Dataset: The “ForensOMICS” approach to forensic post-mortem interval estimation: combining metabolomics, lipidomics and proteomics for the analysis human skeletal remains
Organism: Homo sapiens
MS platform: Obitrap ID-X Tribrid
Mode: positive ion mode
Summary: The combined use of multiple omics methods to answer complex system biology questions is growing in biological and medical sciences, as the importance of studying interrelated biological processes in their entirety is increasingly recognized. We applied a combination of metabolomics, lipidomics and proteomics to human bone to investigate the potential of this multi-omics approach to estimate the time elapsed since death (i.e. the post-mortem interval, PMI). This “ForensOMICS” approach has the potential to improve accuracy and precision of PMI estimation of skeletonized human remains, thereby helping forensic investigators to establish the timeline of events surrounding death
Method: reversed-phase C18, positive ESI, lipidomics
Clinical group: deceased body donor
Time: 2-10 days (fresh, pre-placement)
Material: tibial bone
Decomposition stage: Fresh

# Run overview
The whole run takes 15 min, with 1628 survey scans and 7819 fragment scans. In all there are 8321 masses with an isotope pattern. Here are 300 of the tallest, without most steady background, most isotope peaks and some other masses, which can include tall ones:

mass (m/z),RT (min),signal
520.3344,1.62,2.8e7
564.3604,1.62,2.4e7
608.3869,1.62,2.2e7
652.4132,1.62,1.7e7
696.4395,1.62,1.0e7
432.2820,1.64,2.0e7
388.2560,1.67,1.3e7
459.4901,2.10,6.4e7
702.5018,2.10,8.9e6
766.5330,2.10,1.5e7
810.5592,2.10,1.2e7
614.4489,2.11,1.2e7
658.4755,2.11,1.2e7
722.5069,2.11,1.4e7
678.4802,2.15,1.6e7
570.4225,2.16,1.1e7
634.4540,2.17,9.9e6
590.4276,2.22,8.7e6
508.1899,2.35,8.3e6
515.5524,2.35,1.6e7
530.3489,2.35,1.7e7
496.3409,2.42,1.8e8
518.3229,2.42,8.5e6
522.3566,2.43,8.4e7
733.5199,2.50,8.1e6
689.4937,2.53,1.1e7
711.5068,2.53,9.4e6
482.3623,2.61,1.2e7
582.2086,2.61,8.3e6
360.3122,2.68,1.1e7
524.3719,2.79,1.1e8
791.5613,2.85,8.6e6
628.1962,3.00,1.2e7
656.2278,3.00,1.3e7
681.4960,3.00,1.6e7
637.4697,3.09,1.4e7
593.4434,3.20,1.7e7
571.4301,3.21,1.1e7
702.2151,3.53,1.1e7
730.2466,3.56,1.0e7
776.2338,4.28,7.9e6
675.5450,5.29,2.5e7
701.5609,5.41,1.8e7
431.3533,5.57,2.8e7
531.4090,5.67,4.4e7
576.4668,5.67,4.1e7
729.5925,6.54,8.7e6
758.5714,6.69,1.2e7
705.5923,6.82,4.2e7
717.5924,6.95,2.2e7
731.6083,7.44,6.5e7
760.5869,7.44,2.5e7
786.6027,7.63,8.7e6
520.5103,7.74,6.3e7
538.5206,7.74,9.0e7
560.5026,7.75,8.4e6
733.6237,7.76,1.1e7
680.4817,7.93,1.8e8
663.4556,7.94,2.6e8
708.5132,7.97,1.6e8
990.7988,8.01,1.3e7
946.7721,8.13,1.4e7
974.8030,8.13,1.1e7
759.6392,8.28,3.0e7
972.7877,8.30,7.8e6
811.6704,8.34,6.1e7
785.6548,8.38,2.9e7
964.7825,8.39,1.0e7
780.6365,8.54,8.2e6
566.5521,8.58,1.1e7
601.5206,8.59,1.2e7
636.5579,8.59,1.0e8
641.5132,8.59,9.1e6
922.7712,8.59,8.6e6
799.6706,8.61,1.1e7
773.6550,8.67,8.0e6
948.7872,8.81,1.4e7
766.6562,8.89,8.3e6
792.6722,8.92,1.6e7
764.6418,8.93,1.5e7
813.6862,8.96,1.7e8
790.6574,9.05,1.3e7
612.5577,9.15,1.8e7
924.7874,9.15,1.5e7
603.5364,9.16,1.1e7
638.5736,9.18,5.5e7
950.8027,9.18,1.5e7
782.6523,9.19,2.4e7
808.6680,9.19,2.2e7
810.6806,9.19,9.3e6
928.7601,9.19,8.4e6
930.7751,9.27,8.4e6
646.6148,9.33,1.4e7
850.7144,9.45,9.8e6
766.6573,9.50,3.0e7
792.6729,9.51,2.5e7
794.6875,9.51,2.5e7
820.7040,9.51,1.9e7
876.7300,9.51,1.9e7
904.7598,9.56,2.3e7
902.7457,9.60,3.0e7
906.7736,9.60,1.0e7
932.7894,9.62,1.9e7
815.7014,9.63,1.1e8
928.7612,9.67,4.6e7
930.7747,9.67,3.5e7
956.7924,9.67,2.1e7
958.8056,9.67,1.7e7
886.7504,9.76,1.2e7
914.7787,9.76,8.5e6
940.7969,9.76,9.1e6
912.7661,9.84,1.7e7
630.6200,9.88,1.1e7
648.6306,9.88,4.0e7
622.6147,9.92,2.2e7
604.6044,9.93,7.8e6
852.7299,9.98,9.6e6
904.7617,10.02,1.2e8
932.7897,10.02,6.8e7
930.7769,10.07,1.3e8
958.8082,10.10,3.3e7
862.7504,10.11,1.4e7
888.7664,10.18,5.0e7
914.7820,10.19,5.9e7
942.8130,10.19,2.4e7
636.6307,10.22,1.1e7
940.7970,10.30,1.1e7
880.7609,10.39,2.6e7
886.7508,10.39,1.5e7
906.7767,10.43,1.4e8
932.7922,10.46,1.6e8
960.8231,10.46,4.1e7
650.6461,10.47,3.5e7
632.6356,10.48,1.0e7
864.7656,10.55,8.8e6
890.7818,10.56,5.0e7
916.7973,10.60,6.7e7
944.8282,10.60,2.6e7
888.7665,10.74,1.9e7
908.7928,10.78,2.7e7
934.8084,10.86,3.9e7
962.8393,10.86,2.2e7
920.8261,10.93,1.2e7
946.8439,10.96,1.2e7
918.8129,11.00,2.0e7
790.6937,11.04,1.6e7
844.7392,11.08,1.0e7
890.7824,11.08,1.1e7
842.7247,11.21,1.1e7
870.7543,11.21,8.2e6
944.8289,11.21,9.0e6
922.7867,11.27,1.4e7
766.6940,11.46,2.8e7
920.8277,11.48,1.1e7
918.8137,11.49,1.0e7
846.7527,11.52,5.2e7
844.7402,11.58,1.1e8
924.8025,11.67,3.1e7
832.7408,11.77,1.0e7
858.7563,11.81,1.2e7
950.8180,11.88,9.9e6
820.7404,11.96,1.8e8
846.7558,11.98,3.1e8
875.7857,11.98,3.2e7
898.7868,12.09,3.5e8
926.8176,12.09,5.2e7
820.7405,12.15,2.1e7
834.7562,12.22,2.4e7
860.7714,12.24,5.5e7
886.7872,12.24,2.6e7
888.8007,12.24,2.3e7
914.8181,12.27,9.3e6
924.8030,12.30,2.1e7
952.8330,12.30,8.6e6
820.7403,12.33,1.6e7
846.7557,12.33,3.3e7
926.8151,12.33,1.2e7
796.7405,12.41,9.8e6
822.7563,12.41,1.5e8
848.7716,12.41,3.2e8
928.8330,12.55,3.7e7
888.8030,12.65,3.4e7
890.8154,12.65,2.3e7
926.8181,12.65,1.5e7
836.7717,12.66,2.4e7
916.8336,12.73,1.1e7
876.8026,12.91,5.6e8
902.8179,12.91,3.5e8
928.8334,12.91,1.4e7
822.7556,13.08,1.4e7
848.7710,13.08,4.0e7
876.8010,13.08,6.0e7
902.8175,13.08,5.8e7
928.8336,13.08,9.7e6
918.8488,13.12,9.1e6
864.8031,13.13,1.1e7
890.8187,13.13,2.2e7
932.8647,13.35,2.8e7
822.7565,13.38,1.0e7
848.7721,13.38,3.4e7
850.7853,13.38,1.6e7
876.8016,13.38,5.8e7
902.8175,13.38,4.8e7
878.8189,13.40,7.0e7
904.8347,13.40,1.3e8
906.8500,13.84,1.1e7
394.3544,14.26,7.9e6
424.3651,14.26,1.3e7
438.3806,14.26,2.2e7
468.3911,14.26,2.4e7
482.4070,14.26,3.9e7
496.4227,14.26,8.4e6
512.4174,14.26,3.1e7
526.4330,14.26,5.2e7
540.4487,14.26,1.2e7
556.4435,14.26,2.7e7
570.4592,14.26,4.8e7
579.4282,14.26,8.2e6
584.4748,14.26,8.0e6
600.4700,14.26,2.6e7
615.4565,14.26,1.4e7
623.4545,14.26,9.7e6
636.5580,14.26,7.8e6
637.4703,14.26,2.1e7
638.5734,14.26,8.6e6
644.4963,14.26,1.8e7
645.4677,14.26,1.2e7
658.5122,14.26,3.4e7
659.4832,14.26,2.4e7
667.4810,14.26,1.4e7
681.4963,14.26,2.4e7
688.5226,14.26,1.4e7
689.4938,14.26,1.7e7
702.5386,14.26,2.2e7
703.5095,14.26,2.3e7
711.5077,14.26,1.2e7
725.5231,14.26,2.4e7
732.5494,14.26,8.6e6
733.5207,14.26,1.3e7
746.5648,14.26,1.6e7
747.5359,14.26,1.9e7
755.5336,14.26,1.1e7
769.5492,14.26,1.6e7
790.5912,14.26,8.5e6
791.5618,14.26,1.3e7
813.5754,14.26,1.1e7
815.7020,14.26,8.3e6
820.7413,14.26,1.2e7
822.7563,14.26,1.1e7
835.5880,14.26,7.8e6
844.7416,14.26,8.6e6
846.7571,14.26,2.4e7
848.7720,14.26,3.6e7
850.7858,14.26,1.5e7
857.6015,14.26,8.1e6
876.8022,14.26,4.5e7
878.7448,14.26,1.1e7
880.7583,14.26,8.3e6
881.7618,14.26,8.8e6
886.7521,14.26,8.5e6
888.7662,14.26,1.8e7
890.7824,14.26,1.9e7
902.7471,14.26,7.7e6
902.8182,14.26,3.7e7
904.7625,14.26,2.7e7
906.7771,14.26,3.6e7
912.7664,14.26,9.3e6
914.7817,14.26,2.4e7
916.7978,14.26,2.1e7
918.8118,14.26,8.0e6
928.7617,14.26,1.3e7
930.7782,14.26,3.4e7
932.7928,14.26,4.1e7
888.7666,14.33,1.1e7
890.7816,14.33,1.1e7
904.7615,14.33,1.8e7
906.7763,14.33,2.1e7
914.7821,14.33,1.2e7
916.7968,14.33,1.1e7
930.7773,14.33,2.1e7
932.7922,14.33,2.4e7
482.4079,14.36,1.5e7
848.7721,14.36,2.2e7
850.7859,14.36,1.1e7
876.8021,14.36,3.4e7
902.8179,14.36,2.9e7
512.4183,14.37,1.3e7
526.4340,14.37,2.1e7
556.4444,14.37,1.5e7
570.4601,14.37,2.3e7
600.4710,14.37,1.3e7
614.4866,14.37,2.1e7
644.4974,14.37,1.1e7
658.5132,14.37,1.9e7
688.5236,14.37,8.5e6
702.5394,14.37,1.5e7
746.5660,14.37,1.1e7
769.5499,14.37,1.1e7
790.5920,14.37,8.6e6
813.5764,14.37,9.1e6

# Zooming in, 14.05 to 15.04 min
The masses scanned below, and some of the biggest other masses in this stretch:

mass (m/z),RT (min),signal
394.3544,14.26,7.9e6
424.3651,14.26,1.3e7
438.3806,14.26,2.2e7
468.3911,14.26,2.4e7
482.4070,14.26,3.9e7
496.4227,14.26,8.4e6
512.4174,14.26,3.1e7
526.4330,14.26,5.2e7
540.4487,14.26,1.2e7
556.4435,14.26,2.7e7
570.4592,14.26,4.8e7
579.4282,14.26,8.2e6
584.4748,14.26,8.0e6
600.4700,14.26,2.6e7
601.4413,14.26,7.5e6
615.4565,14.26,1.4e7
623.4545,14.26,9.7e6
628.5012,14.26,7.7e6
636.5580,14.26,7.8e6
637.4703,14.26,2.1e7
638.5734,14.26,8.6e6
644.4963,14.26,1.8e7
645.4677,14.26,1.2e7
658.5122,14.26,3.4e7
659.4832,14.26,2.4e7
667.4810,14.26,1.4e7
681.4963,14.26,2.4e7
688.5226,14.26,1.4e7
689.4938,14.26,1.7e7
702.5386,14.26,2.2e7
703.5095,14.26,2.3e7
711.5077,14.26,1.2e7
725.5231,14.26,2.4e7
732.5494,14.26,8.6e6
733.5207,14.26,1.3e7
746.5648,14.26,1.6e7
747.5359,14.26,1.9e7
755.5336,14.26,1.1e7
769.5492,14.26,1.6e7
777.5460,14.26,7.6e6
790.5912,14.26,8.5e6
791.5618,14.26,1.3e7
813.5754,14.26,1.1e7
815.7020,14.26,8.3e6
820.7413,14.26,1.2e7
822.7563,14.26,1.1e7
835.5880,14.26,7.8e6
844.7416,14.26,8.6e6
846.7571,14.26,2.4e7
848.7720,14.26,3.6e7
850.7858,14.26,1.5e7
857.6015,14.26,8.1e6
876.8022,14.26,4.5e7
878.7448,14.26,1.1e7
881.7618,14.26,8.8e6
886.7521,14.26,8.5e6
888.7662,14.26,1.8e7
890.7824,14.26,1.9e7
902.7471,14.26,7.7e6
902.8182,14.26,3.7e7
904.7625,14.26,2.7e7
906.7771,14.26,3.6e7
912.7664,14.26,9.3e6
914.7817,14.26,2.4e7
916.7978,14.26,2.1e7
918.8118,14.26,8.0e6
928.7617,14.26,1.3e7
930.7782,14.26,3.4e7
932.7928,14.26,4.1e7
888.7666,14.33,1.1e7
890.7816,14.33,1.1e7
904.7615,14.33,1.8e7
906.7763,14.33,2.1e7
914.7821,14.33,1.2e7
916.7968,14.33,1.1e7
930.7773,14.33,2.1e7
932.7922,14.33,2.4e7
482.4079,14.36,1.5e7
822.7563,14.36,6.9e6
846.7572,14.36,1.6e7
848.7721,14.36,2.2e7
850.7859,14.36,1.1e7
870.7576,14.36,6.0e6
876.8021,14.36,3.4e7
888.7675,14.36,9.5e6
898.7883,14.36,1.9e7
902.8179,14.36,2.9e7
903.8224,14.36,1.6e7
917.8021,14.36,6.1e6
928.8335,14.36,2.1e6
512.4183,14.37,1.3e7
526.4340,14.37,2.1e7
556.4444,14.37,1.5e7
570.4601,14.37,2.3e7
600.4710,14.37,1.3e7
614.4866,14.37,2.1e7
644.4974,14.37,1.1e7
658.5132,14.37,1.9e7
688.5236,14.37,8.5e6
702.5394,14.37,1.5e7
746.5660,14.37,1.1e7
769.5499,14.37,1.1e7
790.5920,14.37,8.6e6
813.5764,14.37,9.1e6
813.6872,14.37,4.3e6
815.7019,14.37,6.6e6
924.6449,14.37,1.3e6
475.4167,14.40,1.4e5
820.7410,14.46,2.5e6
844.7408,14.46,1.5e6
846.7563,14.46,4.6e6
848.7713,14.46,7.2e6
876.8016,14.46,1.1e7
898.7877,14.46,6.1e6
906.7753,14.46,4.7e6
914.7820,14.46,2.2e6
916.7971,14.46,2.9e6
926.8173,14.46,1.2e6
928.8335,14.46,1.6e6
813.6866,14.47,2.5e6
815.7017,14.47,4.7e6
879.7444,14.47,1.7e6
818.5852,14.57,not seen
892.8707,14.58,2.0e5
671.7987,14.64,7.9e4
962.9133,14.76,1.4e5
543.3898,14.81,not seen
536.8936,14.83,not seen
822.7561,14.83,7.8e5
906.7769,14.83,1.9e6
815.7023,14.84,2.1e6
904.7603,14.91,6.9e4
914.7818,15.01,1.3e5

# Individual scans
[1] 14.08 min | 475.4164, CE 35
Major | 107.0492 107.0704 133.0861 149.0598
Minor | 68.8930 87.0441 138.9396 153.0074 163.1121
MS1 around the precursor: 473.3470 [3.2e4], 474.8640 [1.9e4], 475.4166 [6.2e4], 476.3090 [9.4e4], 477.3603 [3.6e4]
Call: Composition C31H55O3+; not identified further.
Peaks:
  m/z 87.0441 C4H7O2+
  m/z 107.0492 C7H7O+
  m/z 107.0704 C4H11O3+
  m/z 149.0598 C9H9O2+
  m/z 163.1121 C11H15O+

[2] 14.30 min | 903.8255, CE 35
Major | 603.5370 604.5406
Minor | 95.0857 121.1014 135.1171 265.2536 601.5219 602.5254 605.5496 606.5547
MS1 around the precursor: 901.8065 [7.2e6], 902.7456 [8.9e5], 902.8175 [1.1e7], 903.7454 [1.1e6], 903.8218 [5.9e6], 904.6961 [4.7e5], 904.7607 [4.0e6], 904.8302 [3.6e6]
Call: Ion formula probably C57H108NO6+.

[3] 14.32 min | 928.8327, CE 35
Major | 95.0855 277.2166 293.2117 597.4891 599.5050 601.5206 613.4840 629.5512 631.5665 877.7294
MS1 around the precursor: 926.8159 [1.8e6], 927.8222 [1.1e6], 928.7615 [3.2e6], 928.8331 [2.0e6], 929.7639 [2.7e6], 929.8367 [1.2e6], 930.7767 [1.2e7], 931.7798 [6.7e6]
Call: Ion formula probably C59H110NO6+.
Peaks:
  m/z 95.0855 C7H11+
  m/z 277.2166 C18H29O2+
  m/z 293.2117 C18H29O3+
  m/z 599.5050 C39H67O4+
  m/z 601.5206 C39H69O4+
  m/z 629.5512 C41H73O4+
  m/z 631.5665 C41H75O4+

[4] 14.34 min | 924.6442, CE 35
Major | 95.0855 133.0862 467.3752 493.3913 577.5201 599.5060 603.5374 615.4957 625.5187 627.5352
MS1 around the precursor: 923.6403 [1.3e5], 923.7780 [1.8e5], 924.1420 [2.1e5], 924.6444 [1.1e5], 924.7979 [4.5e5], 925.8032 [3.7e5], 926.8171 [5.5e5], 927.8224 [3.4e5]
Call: Low-mass fragments fit 95.0855 C7H11+. The spectrum may be mixed.

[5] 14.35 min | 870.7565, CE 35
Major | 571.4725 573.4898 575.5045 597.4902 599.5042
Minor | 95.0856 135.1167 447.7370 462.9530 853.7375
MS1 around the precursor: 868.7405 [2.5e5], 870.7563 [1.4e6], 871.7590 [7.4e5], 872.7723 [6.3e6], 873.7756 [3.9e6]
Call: Likely formula C55H96O6 ([M+NH4]+, ion C55H100NO6+). Class: Glycerolipids.
Peaks:
  m/z 95.0856 C7H11+
  m/z 135.1167 C10H15+
  m/z 571.4725 C37H63O4+
  m/z 573.4898 C37H65O4+
  m/z 575.5045 C37H67O4+
  m/z 597.4902 C39H65O4+
  m/z 599.5042 C39H67O4+

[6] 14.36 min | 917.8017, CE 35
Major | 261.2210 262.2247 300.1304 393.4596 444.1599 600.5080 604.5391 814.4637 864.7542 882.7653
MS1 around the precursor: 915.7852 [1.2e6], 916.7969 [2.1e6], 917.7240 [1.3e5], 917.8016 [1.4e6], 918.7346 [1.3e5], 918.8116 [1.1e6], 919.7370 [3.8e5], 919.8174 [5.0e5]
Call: Ion formula probably C57H106NO7+. The selected precursor is its M+1 isotope peak.

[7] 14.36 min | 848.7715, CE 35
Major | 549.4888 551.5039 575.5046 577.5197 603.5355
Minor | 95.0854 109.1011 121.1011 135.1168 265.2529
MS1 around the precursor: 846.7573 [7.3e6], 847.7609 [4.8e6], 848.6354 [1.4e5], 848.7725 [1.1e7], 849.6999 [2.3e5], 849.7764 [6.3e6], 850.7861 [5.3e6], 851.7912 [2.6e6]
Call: triacylglycerol; TG 50:2; C53H98O6; [M+NH4]+.
Peaks:
  m/z 95.0854 C7H11+
  m/z 109.1011 C8H13+
  m/z 121.1011 C9H13+
  m/z 135.1168 C10H15+
  m/z 265.2529 C18H33O+
  m/z 549.4888 C35H65O4+
  m/z 551.5039 C35H67O4+
  m/z 575.5046 C37H67O4+
  m/z 577.5197 C37H69O4+
  m/z 603.5355 C39H71O4+

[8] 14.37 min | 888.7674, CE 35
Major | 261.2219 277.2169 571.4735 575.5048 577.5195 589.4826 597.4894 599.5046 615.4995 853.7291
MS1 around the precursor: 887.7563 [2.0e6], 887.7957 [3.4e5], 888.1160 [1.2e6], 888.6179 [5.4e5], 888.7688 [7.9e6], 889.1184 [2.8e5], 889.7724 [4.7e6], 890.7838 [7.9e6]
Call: Likely formula C55H98O7 ([M+NH4]+, ion C55H102NO7+). Class: Glycerolipids.
Peaks:
  m/z 261.2219 C18H29O+
  m/z 277.2169 C18H29O2+
  m/z 571.4735 C37H63O4+
  m/z 575.5048 C37H67O4+
  m/z 577.5195 C37H69O4+
  m/z 589.4826 C37H65O5+
  m/z 599.5046 C39H67O4+
  m/z 615.4995 C39H67O5+
  m/z 853.7291 C55H97O6+

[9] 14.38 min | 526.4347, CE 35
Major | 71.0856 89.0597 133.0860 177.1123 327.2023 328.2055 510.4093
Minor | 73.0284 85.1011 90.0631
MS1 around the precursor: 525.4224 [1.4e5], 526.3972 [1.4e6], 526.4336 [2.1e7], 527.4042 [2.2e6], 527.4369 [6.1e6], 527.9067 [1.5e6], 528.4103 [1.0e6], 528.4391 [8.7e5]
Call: Likely formula C27H56O8 ([M+NH4]+, ion C27H60NO8+). Class: Organooxygen compounds.
Peaks:
  m/z 71.0856 C5H11+
  m/z 73.0284 C3H5O2+
  m/z 85.1011 C6H13+
  m/z 327.2023 C14H31O8+
Candidates for C27H56O8 [M+NH4]+, with the chance of each:
  CCCCCCCCCCCCCOCCOCCOCCOCCOCCOCCOCCO 0.19
  CCCCCCCCCCCC(C)OCCOCCOCCOCCOCCOCCOCCO (in silico) 0.10
  other 0.71

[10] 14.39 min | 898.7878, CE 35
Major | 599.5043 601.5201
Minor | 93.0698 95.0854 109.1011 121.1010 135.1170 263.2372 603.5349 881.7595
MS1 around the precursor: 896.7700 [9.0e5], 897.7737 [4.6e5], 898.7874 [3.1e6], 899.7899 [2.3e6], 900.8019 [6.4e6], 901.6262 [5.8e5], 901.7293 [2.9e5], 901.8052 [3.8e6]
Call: Composition C55H105NNaO6+; not identified further. This ion alone may not settle the call.
Peaks:
  m/z 93.0698 C7H9+
  m/z 95.0854 C7H11+
  m/z 109.1011 C8H13+
  m/z 121.1010 C9H13+
  m/z 263.2372 C18H31O+
  m/z 601.5201 C39H69O4+
  m/z 881.7595 C55H102NaO6+

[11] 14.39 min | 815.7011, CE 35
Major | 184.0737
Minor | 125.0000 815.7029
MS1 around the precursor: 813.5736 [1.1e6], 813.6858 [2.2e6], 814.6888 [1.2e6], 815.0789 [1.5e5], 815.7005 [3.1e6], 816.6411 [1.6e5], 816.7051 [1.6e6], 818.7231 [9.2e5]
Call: Likely formula C47H95N2O6P ([M+H]+, ion C47H96N2O6P+).
Peaks:
  m/z 125.0000 C2H6O4P+
  m/z 184.0737 C5H15NO4P+
  m/z 815.7029 C47H96N2O6P+ precursor

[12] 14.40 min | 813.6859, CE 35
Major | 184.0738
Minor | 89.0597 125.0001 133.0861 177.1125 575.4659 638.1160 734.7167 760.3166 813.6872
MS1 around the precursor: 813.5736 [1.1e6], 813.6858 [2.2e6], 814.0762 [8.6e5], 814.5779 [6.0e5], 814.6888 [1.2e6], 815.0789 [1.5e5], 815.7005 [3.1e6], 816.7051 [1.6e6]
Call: SM 42:2;O2, C47H93N2O6P, [M+H]+; sphingomyelin by its class-specific fragments.
Peaks:
  m/z 125.0001 C2H6O4P+
  m/z 184.0738 C5H15NO4P+
  m/z 813.6872 C47H94N2O6P+ precursor

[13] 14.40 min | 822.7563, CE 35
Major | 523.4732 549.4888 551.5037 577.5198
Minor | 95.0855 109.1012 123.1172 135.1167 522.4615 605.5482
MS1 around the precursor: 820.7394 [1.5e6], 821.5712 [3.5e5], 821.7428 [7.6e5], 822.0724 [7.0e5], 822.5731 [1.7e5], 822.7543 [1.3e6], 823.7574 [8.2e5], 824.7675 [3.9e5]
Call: Level 3: TG 48:1 | C51H96O6 | [M+NH4]+.
Peaks:
  m/z 95.0855 C7H11+
  m/z 109.1012 C8H13+
  m/z 123.1172 C9H15+
  m/z 135.1167 C10H15+
  m/z 523.4732 C33H63O4+
  m/z 549.4888 C35H65O4+
  m/z 551.5037 C35H67O4+
  m/z 577.5198 C37H69O4+

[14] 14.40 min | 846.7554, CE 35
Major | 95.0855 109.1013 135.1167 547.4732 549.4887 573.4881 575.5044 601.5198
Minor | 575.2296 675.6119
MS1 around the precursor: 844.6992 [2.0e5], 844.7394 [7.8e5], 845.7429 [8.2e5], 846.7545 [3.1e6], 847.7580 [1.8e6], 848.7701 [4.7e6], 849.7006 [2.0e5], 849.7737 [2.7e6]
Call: triacylglycerol; TG 50:3; C53H96O6; [M+NH4]+.
Peaks:
  m/z 95.0855 C7H11+
  m/z 109.1013 C8H13+
  m/z 135.1167 C10H15+
  m/z 547.4732 C35H63O4+
  m/z 549.4887 C35H65O4+
  m/z 573.4881 C37H65O4+
  m/z 575.5044 C37H67O4+
  m/z 601.5198 C39H69O4+

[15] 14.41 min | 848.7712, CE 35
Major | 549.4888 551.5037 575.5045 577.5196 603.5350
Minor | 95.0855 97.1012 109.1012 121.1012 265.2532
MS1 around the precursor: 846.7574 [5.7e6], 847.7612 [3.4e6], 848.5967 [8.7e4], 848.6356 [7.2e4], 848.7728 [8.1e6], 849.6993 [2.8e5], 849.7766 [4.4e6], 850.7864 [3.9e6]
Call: triacylglycerol; TG 50:2; C53H98O6; [M+NH4]+.
Peaks:
  m/z 95.0855 C7H11+
  m/z 109.1012 C8H13+
  m/z 121.1012 C9H13+
  m/z 549.4888 C35H65O4+
  m/z 551.5037 C35H67O4+
  m/z 575.5045 C37H67O4+
  m/z 577.5196 C37H69O4+
  m/z 603.5350 C39H71O4+

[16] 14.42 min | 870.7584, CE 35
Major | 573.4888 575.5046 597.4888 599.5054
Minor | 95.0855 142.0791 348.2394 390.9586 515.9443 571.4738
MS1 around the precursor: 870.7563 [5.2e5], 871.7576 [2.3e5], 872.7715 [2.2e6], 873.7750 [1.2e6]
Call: Likely formula C55H96O6 ([M+NH4]+, ion C55H100NO6+). Class: Glycerolipids.
Peaks:
  m/z 95.0855 C7H11+
  m/z 348.2394 C17H34NO6+
  m/z 571.4738 C37H63O4+
  m/z 573.4888 C37H65O4+
  m/z 575.5046 C37H67O4+
  m/z 597.4888 C39H65O4+
  m/z 599.5054 C39H67O4+

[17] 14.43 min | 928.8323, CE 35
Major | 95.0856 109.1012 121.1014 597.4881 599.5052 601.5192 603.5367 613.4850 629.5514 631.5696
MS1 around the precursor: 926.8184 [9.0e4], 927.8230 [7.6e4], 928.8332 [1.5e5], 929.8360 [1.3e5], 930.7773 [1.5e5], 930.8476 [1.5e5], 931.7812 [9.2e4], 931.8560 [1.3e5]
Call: Lipid: TG 56:4 (C59H106O6, [M+NH4]+).
Peaks:
  m/z 95.0856 C7H11+
  m/z 109.1012 C8H13+
  m/z 121.1014 C9H13+
  m/z 599.5052 C39H67O4+
  m/z 601.5192 C39H69O4+
  m/z 603.5367 C39H71O4+
  m/z 629.5514 C41H73O4+

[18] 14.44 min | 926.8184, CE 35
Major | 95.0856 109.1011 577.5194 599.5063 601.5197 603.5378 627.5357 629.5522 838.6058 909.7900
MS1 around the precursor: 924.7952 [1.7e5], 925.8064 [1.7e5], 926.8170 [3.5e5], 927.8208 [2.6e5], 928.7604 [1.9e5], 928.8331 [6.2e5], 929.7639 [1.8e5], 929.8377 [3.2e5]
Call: Ion formula probably C59H108NO6+.
Peaks:
  m/z 95.0856 C7H11+
  m/z 109.1011 C8H13+
  m/z 577.5194 C37H69O4+
  m/z 601.5197 C39H69O4+
  m/z 627.5357 C41H71O4+
  m/z 629.5522 C41H73O4+
  m/z 909.7900 C59H105O6+

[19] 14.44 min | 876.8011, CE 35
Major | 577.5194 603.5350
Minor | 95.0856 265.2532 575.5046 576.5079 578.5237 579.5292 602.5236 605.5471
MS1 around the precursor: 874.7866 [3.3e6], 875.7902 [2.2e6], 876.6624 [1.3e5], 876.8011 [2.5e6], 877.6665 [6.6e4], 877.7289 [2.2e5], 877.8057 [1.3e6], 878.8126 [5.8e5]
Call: triacylglycerol; TG 52:2; C55H102O6; [M+NH4]+. Sum composition; the individual chains are not resolved.
Peaks:
  m/z 95.0856 C7H11+
  m/z 575.5046 C37H67O4+
  m/z 577.5194 C37H69O4+
  m/z 603.5350 C39H71O4+

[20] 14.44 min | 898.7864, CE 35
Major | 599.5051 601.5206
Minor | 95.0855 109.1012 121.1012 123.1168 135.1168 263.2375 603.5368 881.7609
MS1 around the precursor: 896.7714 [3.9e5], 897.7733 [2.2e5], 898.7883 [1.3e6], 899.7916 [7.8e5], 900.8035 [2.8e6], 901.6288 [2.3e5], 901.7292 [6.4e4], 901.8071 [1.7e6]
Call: Composition C55H105NNaO6+; not identified further. This ion alone may not settle the call.
Peaks:
  m/z 95.0855 C7H11+
  m/z 109.1012 C8H13+
  m/z 121.1012 C9H13+
  m/z 123.1168 C9H15+
  m/z 135.1168 C10H15+
  m/z 263.2375 C18H31O+
  m/z 601.5206 C39H69O4+
  m/z 603.5368 C39H71O4+
  m/z 881.7609 C55H102NaO6+

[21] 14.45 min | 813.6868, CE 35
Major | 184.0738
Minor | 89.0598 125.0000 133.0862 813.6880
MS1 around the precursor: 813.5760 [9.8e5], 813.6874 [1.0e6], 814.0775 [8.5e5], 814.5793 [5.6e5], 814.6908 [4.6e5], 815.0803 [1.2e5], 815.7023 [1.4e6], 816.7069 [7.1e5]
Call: Likely formula C47H93N2O6P ([M+H]+, ion C47H94N2O6P+).
Peaks:
  m/z 125.0000 C2H6O4P+
  m/z 184.0738 C5H15NO4P+
  m/z 813.6880 C47H94N2O6P+ precursor

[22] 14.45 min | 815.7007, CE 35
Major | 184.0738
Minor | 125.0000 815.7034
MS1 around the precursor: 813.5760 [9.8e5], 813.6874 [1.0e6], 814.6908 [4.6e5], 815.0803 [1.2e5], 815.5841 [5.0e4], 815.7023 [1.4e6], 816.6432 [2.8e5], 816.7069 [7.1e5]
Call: Likely formula C47H95N2O6P ([M+H]+, ion C47H96N2O6P+). Class: Sphingolipids.
Peaks:
  m/z 125.0000 C2H6O4P+
  m/z 184.0738 C5H15NO4P+
  m/z 815.7034 C47H96N2O6P+ precursor

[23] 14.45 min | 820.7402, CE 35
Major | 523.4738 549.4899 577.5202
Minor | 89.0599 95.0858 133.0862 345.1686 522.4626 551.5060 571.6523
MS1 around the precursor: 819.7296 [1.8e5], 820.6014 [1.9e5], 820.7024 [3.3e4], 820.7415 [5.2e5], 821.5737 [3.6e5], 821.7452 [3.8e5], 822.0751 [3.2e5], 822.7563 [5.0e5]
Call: Ion formula probably C51H98NO6+.
Peaks:
  m/z 95.0858 C7H11+
  m/z 523.4738 C33H63O4+
  m/z 549.4899 C35H65O4+
  m/z 577.5202 C37H69O4+

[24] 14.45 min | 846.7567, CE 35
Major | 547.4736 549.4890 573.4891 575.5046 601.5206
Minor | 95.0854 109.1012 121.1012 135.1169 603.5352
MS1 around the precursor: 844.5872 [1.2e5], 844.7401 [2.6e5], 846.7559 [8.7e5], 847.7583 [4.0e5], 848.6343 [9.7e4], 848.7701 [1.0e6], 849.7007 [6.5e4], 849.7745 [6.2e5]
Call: [M+NH4]+ of TG 50:3, C53H96O6 (rule-based lipid annotation).
Peaks:
  m/z 95.0854 C7H11+
  m/z 109.1012 C8H13+
  m/z 121.1012 C9H13+
  m/z 135.1169 C10H15+
  m/z 547.4736 C35H63O4+
  m/z 549.4890 C35H65O4+
  m/z 573.4891 C37H65O4+
  m/z 575.5046 C37H67O4+
  m/z 601.5206 C39H69O4+
  m/z 603.5352 C39H71O4+

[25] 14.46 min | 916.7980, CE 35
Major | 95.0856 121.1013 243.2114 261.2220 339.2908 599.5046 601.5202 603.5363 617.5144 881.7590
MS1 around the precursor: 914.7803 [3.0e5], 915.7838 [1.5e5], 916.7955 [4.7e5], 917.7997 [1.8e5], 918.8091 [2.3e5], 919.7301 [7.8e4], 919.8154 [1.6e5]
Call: [M+NH4]+ of C57H102O7. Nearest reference: TG 54:4;O; the fit is partial.
Peaks:
  m/z 243.2114 C18H27+
  m/z 261.2220 C18H29O+
  m/z 339.2908 C21H39O3+
  m/z 599.5046 C39H67O4+
  m/z 601.5202 C39H69O4+
  m/z 881.7590 C57H101O6+

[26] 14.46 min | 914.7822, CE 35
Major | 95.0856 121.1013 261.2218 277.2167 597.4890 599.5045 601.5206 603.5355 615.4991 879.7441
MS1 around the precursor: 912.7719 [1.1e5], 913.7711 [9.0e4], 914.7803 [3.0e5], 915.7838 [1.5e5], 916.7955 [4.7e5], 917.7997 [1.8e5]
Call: Likely formula C57H100O7 ([M+NH4]+, ion C57H104NO7+). Class: Glycerolipids.
Peaks:
  m/z 95.0856 C7H11+
  m/z 121.1013 C9H13+
  m/z 261.2218 C18H29O+
  m/z 277.2167 C18H29O2+
  m/z 597.4890 C39H65O4+
  m/z 599.5045 C39H67O4+
  m/z 601.5206 C39H69O4+
  m/z 603.5355 C39H71O4+
  m/z 615.4991 C39H67O5+
  m/z 879.7441 C57H99O6+

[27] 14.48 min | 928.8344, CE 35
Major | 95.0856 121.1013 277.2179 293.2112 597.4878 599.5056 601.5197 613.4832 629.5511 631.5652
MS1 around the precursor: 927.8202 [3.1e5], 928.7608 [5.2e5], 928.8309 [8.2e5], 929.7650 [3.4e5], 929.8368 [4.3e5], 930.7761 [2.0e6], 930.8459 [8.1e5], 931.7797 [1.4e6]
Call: Level 3: TG 56:4 | C59H106O6 | [M+NH4]+.
Peaks:
  m/z 95.0856 C7H11+
  m/z 121.1013 C9H13+
  m/z 293.2112 C18H29O3+
  m/z 599.5056 C39H67O4+
  m/z 601.5197 C39H69O4+
  m/z 629.5511 C41H73O4+
  m/z 631.5652 C41H75O4+

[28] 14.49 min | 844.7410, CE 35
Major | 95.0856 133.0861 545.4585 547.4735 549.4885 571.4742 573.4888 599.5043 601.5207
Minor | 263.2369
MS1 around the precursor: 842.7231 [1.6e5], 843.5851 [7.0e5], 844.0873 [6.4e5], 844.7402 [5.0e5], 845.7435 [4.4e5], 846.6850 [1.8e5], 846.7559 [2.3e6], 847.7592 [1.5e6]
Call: Likely formula C53H94O6 ([M+NH4]+, ion C53H98NO6+). Class: Glycerolipids.
Peaks:
  m/z 95.0856 C7H11+
  m/z 263.2369 C18H31O+
  m/z 545.4585 C35H61O4+
  m/z 547.4735 C35H63O4+
  m/z 549.4885 C35H65O4+
  m/z 571.4742 C37H63O4+
  m/z 573.4888 C37H65O4+
  m/z 599.5043 C39H67O4+
  m/z 601.5207 C39H69O4+

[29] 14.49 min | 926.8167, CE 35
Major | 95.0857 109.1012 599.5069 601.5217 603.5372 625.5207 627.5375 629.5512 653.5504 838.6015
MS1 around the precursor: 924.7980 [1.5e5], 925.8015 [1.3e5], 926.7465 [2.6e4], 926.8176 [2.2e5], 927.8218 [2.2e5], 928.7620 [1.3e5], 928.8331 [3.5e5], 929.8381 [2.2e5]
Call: Ion formula probably C59H108NO6+.
Peaks:
  m/z 95.0857 C7H11+
  m/z 109.1012 C8H13+
  m/z 601.5217 C39H69O4+
  m/z 603.5372 C39H71O4+
  m/z 625.5207 C41H69O4+
  m/z 627.5375 C41H71O4+
  m/z 629.5512 C41H73O4+
  m/z 653.5504 C43H73O4+

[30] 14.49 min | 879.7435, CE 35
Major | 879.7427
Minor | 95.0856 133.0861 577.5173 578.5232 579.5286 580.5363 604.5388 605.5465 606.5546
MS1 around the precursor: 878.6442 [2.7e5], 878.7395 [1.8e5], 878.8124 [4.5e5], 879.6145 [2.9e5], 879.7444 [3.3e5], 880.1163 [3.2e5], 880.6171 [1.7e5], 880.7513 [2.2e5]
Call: Ion formula probably C55H100NaO6+.
Peaks:
  m/z 95.0856 C7H11+
  m/z 605.5465 C37H74NaO4+
  m/z 879.7427 C55H100NaO6+ precursor

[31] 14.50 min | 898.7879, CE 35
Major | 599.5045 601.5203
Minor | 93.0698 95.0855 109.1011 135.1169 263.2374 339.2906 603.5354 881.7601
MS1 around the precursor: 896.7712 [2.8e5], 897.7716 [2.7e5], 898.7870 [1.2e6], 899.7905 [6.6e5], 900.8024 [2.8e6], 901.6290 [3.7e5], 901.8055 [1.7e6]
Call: Composition C55H105NNaO6+; not identified further. This ion alone may not settle the call.
Peaks:
  m/z 95.0855 C7H11+
  m/z 601.5203 C39H69O4+
  m/z 603.5354 C39H71O4+
  m/z 881.7601 C55H102NaO6+

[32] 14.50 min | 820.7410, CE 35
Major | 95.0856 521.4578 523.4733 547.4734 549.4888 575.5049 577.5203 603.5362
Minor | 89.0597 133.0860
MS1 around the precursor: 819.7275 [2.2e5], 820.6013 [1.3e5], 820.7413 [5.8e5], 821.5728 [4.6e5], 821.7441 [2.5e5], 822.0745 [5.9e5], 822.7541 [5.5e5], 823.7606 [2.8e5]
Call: triacylglycerol; TG 48:2; C51H94O6; [M+NH4]+. Sum composition; the individual chains are not resolved.
Peaks:
  m/z 95.0856 C7H11+
  m/z 521.4578 C33H61O4+
  m/z 523.4733 C33H63O4+
  m/z 547.4734 C35H63O4+
  m/z 549.4888 C35H65O4+
  m/z 575.5049 C37H67O4+
  m/z 577.5203 C37H69O4+
  m/z 603.5362 C39H71O4+

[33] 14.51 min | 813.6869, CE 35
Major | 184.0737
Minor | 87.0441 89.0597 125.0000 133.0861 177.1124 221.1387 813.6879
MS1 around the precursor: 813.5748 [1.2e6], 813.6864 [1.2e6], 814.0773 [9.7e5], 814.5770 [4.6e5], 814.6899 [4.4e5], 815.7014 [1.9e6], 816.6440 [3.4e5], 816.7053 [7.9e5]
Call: Lipid SM 42:2;O2 (C47H93N2O6P, [M+H]+); chains and positions are not fixed.
Peaks:
  m/z 125.0000 C2H6O4P+
  m/z 184.0737 C5H15NO4P+
  m/z 813.6879 C47H94N2O6P+ precursor

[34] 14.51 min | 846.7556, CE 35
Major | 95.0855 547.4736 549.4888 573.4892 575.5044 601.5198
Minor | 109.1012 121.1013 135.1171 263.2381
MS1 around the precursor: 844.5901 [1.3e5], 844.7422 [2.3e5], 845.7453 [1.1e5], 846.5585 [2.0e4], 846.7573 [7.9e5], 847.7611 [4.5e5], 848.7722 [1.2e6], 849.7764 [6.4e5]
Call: triacylglycerol; TG 50:3; C53H96O6; [M+NH4]+.
Peaks:
  m/z 95.0855 C7H11+
  m/z 109.1012 C8H13+
  m/z 121.1013 C9H13+
  m/z 135.1171 C10H15+
  m/z 263.2381 C18H31O+
  m/z 547.4736 C35H63O4+
  m/z 549.4888 C35H65O4+
  m/z 573.4892 C37H65O4+
  m/z 575.5044 C37H67O4+
  m/z 601.5198 C39H69O4+

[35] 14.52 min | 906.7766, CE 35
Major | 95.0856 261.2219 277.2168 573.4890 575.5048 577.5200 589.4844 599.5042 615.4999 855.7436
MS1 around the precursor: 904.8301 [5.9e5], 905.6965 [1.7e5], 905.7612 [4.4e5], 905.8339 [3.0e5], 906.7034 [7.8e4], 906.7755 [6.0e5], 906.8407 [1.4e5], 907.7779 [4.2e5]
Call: Level 3: C55H100O8 | [M+NH4]+ | TG 52:3;O2 or isomer. Sum composition; the individual chains are not resolved. Class: triacylglycerol.
Peaks:
  m/z 261.2219 C18H29O+
  m/z 277.2168 C18H29O2+
  m/z 573.4890 C37H65O4+
  m/z 577.5200 C37H69O4+
  m/z 589.4844 C37H65O5+

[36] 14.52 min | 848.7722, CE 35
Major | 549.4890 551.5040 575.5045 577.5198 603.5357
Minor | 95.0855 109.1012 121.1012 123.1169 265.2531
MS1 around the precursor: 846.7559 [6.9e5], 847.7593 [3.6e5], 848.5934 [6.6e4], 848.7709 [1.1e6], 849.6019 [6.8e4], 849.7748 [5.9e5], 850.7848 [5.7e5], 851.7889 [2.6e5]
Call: Lipid: TG 50:2 (C53H98O6, [M+NH4]+).
Peaks:
  m/z 95.0855 C7H11+
  m/z 109.1012 C8H13+
  m/z 121.1012 C9H13+
  m/z 123.1169 C9H15+
  m/z 265.2531 C18H33O+
  m/z 549.4890 C35H65O4+
  m/z 551.5040 C35H67O4+
  m/z 575.5045 C37H67O4+
  m/z 577.5198 C37H69O4+
  m/z 603.5357 C39H71O4+

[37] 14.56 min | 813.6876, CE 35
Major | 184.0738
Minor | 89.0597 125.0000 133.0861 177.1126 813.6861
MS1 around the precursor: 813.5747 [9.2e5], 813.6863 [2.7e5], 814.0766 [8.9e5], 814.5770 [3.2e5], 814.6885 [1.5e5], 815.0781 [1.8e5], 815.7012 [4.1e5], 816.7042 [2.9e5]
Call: Lipid SM 42:2;O2 (C47H93N2O6P, [M+H]+); chains and positions are not fixed.
Peaks:
  m/z 125.0000 C2H6O4P+
  m/z 184.0738 C5H15NO4P+
  m/z 813.6861 C47H94N2O6P+ precursor

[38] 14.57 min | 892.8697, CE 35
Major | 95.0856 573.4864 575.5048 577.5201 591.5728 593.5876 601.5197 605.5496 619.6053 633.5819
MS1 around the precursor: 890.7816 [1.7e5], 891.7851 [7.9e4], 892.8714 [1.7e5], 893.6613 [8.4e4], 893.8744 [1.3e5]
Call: Ion formula probably C57H114NO5+.

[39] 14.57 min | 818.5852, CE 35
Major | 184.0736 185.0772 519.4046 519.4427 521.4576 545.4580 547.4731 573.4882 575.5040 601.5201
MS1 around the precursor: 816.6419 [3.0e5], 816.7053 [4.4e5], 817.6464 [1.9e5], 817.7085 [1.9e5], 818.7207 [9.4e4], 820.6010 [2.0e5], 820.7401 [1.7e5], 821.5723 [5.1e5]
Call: No confident match or formula.

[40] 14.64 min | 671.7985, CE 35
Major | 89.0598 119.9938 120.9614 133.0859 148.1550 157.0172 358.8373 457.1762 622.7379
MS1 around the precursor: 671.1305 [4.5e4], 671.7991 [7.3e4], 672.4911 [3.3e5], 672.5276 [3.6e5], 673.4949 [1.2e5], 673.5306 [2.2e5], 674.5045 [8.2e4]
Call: Low-mass fragments fit 89.0598 C4H9O2+.

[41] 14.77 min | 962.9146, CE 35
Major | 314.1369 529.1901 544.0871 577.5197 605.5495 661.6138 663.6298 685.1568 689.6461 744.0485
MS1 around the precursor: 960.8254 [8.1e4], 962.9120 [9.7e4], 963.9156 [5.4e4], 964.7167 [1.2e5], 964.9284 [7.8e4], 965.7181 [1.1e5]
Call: Composition C61H120NO6+; not identified further. Class: Glycerolipids.
Peaks:
  m/z 577.5197 C37H69O4+
  m/z 605.5495 C39H73O4+
  m/z 661.6138 C43H81O4+
  m/z 663.6298 C43H83O4+
  m/z 689.6461 C45H85O4+

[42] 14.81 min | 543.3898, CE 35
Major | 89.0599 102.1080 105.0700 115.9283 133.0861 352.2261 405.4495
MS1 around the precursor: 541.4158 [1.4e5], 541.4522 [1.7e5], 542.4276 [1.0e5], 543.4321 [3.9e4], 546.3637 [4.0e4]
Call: Ion formula probably C30H55O8+.
Peaks:
  m/z 105.0700 C8H9+
Candidates for C30H54O8 [M+H]+, with the chance of each:
  CCCCCCCCCCCCC(O)(COCCOCCOCCOCCOCCO)Oc1ccccc1 0.16
  other 0.84

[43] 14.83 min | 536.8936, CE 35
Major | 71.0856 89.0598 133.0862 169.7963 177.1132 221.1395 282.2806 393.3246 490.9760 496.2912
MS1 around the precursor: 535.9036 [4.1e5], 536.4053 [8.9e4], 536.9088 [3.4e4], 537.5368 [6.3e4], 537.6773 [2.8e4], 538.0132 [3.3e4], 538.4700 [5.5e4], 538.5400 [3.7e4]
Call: Low-mass fragments fit 89.0598 C4H9O2+, 71.0856 C5H11+.

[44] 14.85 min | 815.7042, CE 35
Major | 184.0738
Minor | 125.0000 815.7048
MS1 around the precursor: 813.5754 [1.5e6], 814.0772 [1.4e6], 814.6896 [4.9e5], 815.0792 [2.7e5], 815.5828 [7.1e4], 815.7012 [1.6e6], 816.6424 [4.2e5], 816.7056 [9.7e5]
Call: Likely the lipid SM 42:1;O2 (C47H95N2O6P, [M+H]+).
Peaks:
  m/z 125.0000 C2H6O4P+
  m/z 184.0738 C5H15NO4P+
  m/z 815.7048 C47H96N2O6P+ precursor

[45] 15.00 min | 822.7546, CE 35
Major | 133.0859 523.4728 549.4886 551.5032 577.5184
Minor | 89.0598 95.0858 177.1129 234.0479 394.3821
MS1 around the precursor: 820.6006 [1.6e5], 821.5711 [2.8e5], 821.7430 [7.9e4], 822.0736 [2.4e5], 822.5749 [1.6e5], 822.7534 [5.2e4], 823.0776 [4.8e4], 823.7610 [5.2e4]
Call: Likely formula C51H96O6 ([M+NH4]+, ion C51H100NO6+).
Peaks:
  m/z 95.0858 C7H11+
  m/z 523.4728 C33H63O4+
  m/z 549.4886 C35H65O4+
  m/z 551.5032 C35H67O4+
  m/z 577.5184 C37H69O4+

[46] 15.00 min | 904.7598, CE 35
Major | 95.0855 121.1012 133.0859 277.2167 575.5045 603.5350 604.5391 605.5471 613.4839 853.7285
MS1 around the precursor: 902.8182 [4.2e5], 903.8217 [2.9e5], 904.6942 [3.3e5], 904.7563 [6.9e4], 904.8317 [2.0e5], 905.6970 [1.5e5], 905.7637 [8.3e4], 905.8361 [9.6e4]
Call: Ion formula probably C55H102NO8+. The spectrum may be mixed.
Peaks:
  m/z 95.0855 C7H11+
  m/z 121.1012 C9H13+
  m/z 277.2167 C18H29O2+
  m/z 575.5045 C37H67O4+
  m/z 603.5350 C39H71O4+

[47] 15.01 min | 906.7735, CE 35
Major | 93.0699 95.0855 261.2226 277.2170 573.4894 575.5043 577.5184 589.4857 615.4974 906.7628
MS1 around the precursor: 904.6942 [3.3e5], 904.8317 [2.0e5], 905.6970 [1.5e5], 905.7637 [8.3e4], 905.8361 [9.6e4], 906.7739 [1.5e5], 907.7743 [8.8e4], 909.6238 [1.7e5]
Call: Ion formula probably C55H104NO8+.
Peaks:
  m/z 93.0699 C7H9+
  m/z 95.0855 C7H11+
  m/z 277.2170 C18H29O2+
  m/z 573.4894 C37H65O4+
  m/z 575.5043 C37H67O4+
  m/z 577.5184 C37H69O4+

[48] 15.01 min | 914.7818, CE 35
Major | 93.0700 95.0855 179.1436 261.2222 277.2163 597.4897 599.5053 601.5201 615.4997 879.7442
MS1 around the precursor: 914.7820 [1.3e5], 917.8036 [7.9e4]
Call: Ion formula probably C57H104NO7+.
Peaks:
  m/z 93.0700 C7H9+
  m/z 95.0855 C7H11+
  m/z 179.1436 C12H19O+
  m/z 261.2222 C18H29O+
  m/z 277.2163 C18H29O2+
  m/z 597.4897 C39H65O4+
  m/z 599.5053 C39H67O4+
  m/z 601.5201 C39H69O4+
  m/z 615.4997 C39H67O5+
  m/z 879.7442 C57H99O6+

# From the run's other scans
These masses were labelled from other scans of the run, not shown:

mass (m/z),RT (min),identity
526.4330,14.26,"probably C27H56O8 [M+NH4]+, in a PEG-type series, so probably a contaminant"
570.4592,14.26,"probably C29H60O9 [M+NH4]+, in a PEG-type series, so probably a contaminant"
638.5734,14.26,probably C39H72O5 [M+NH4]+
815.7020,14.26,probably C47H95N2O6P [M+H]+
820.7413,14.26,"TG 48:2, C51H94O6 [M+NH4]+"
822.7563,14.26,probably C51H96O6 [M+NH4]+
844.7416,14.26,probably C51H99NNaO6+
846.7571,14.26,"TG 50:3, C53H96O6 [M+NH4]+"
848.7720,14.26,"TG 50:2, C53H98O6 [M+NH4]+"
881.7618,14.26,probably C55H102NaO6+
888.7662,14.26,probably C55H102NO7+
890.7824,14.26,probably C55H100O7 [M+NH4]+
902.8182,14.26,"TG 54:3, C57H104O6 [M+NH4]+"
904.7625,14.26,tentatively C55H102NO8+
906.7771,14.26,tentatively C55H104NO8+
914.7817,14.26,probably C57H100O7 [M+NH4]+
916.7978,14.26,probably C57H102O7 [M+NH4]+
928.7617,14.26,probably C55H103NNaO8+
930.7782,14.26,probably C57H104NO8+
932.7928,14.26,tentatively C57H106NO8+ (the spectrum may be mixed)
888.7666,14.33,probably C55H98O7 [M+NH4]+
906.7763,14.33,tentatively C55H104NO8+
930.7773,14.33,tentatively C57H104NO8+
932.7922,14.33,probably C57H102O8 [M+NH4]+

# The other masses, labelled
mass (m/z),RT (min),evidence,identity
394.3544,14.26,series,"probably a PEG-type polymer or detergent, one of a series with steps of C2H4O"
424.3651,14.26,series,"probably a PEG-type polymer or detergent, one of a series with steps of C2H4O"
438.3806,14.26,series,"probably a PEG-type polymer or detergent, one of a series with steps of C2H4O"
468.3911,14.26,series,"probably a PEG-type polymer or detergent, one of a series with steps of C2H4O"
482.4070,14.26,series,"probably a PEG-type polymer or detergent, one of a series with steps of C2H4O"
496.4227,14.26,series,"probably a PEG-type polymer or detergent, one of a series with steps of C2H4O"
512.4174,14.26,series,"probably a PEG-type polymer or detergent, one of a series with steps of C2H4O"
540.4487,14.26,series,"probably a PEG-type polymer or detergent, one of a series with steps of C2H4O"
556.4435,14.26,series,"probably a PEG-type polymer or detergent, one of a series with steps of C2H4O"
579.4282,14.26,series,"probably a PEG-type polymer or detergent, one of a series with steps of C2H4O"
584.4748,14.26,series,"probably a PEG-type polymer or detergent, one of a series with steps of C2H4O"
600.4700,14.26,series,"probably a PEG-type polymer or detergent, one of a series with steps of C2H4O"
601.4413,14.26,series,"probably a PEG-type polymer or detergent, one of a series with steps of C2H4O"
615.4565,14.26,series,"probably a PEG-type polymer or detergent, one of a series with steps of C2H4O"
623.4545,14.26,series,"probably a PEG-type polymer or detergent, one of a series with steps of C2H4O"
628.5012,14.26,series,"probably a PEG-type polymer or detergent, one of a series with steps of C2H4O"
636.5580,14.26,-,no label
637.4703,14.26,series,"probably a PEG-type polymer or detergent, one of a series with steps of C2H4O"
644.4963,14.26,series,"probably a PEG-type polymer or detergent, one of a series with steps of C2H4O"
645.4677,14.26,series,"probably a PEG-type polymer or detergent, one of a series with steps of C2H4O"
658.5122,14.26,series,"probably a PEG-type polymer or detergent, one of a series with steps of C2H4O"
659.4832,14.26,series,"probably a PEG-type polymer or detergent, one of a series with steps of C2H4O"
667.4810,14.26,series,"probably a PEG-type polymer or detergent, one of a series with steps of C2H4O"
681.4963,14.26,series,"probably a PEG-type polymer or detergent, one of a series with steps of C2H4O"
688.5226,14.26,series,"probably a PEG-type polymer or detergent, one of a series with steps of C2H4O"
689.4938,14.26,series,"probably a PEG-type polymer or detergent, one of a series with steps of C2H4O"
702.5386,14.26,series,"probably a PEG-type polymer or detergent, one of a series with steps of C2H4O"
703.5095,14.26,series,"probably a PEG-type polymer or detergent, one of a series with steps of C2H4O"
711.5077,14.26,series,"probably a PEG-type polymer or detergent, one of a series with steps of C2H4O"
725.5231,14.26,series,"probably a PEG-type polymer or detergent, one of a series with steps of C2H4O"
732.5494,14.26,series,"probably a PEG-type polymer or detergent, one of a series with steps of C2H4O"
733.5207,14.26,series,"probably a PEG-type polymer or detergent, one of a series with steps of C2H4O"
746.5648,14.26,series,"probably a PEG-type polymer or detergent, one of a series with steps of C2H4O"
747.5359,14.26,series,"probably a PEG-type polymer or detergent, one of a series with steps of C2H4O"
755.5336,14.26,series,"probably a PEG-type polymer or detergent, one of a series with steps of C2H4O"
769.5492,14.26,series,"probably a PEG-type polymer or detergent, one of a series with steps of C2H4O"
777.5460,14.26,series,"probably a PEG-type polymer or detergent, one of a series with steps of C2H4O"
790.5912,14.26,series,"probably a PEG-type polymer or detergent, one of a series with steps of C2H4O"
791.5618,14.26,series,"probably a PEG-type polymer or detergent, one of a series with steps of C2H4O"
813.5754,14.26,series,"probably a PEG-type polymer or detergent, one of a series with steps of C2H4O"
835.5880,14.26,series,"probably a PEG-type polymer or detergent, one of a series with steps of C2H4O"
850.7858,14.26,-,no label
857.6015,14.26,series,"probably a PEG-type polymer or detergent, one of a series with steps of C2H4O"
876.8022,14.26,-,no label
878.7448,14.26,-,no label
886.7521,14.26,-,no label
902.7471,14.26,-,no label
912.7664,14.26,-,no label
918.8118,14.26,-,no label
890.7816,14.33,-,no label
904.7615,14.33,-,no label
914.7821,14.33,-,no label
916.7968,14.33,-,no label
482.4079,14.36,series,"probably a PEG-type polymer or detergent, one of a series with steps of C2H4O"
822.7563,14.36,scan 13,"TG 48:1, C51H96O6 [M+NH4]+"
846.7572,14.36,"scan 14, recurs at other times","TG 50:3, C53H96O6 [M+NH4]+ (perhaps background, or a peak's tail)"
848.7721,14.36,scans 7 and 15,"TG 50:2, C53H98O6 [M+NH4]+"
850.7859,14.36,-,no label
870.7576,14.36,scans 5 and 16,probably C55H96O6 [M+NH4]+
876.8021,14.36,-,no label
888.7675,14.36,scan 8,probably C55H98O7 [M+NH4]+
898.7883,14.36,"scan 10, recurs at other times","probably C55H105NNaO6+ (perhaps background, or a peak's tail)"
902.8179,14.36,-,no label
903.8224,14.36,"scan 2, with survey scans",probably an isotope peak of 902.8179
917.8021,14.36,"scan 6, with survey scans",probably an isotope peak of 916.7978
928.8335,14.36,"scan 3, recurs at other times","tentatively C59H110NO6+ (perhaps background, or a peak's tail)"
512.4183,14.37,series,"probably a PEG-type polymer or detergent, one of a series with steps of C2H4O"
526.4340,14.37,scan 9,"probably C27H56O8 [M+NH4]+, in a PEG-type series, so probably a contaminant"
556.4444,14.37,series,"probably a PEG-type polymer or detergent, one of a series with steps of C2H4O"
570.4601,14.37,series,"probably a PEG-type polymer or detergent, one of a series with steps of C2H4O"
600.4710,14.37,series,"probably a PEG-type polymer or detergent, one of a series with steps of C2H4O"
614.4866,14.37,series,"probably a PEG-type polymer or detergent, one of a series with steps of C2H4O"
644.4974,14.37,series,"probably a PEG-type polymer or detergent, one of a series with steps of C2H4O"
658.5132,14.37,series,"probably a PEG-type polymer or detergent, one of a series with steps of C2H4O"
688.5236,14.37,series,"probably a PEG-type polymer or detergent, one of a series with steps of C2H4O"
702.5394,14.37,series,"probably a PEG-type polymer or detergent, one of a series with steps of C2H4O"
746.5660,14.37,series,"probably a PEG-type polymer or detergent, one of a series with steps of C2H4O"
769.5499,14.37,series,"probably a PEG-type polymer or detergent, one of a series with steps of C2H4O"
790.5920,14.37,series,"probably a PEG-type polymer or detergent, one of a series with steps of C2H4O"
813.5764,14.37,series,"probably a PEG-type polymer or detergent, one of a series with steps of C2H4O"
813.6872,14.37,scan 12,"SM 42:2;O2, C47H93N2O6P [M+H]+"
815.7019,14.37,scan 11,probably C47H95N2O6P [M+H]+
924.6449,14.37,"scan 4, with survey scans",probably an isotope peak of 923.6415
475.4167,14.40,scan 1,C31H55O3+
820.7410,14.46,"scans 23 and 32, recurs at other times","TG 48:2, C51H94O6 [M+NH4]+ (perhaps background, or a peak's tail)"
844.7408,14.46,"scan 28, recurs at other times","probably C53H94O6 [M+NH4]+ (perhaps background, or a peak's tail)"
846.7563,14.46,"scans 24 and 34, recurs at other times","TG 50:3, C53H96O6 [M+NH4]+ (perhaps background, or a peak's tail)"
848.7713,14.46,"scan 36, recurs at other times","TG 50:2, C53H98O6 [M+NH4]+ (perhaps background, or a peak's tail)"
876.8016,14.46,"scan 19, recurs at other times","TG 52:2, C55H102O6 [M+NH4]+ (perhaps background, or a peak's tail)"
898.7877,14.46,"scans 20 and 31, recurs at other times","probably C55H105NNaO6+ (perhaps background, or a peak's tail)"
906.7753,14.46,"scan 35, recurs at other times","tentatively TG 52:3;O2 or an isomer, C55H100O8 [M+NH4]+ (perhaps background, or a peak's tail)"
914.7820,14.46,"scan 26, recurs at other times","probably C57H100O7 [M+NH4]+ (perhaps background, or a peak's tail)"
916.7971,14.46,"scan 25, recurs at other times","tentatively TG 54:4;O or an isomer, C57H102O7 [M+NH4]+ (perhaps background, or a peak's tail)"
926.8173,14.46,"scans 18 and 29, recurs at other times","tentatively C59H108NO6+ (perhaps background, or a peak's tail)"
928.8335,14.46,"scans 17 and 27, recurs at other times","TG 56:4, C59H106O6 [M+NH4]+ (perhaps background, or a peak's tail)"
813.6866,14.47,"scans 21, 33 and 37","SM 42:2;O2, C47H93N2O6P [M+H]+"
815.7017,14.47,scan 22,probably C47H95N2O6P [M+H]+
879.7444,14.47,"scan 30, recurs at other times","tentatively C55H100NaO6+ (perhaps background, or a peak's tail)"
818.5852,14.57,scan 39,no label
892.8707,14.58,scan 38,tentatively C57H114NO5+
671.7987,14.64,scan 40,no label
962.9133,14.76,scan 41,C61H120NO6+
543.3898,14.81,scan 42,"tentatively C30H55O8+ (not in the survey scan, so doubtful)"
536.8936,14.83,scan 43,no label
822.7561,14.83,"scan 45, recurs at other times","probably C51H96O6 [M+NH4]+ (perhaps background, or a peak's tail)"
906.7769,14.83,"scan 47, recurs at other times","tentatively C55H104NO8+ (perhaps background, or a peak's tail)"
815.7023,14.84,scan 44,"likely SM 42:1;O2, C47H95N2O6P [M+H]+"
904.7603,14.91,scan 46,tentatively C55H102NO8+ (the spectrum may be mixed)
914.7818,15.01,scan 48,tentatively C57H104NO7+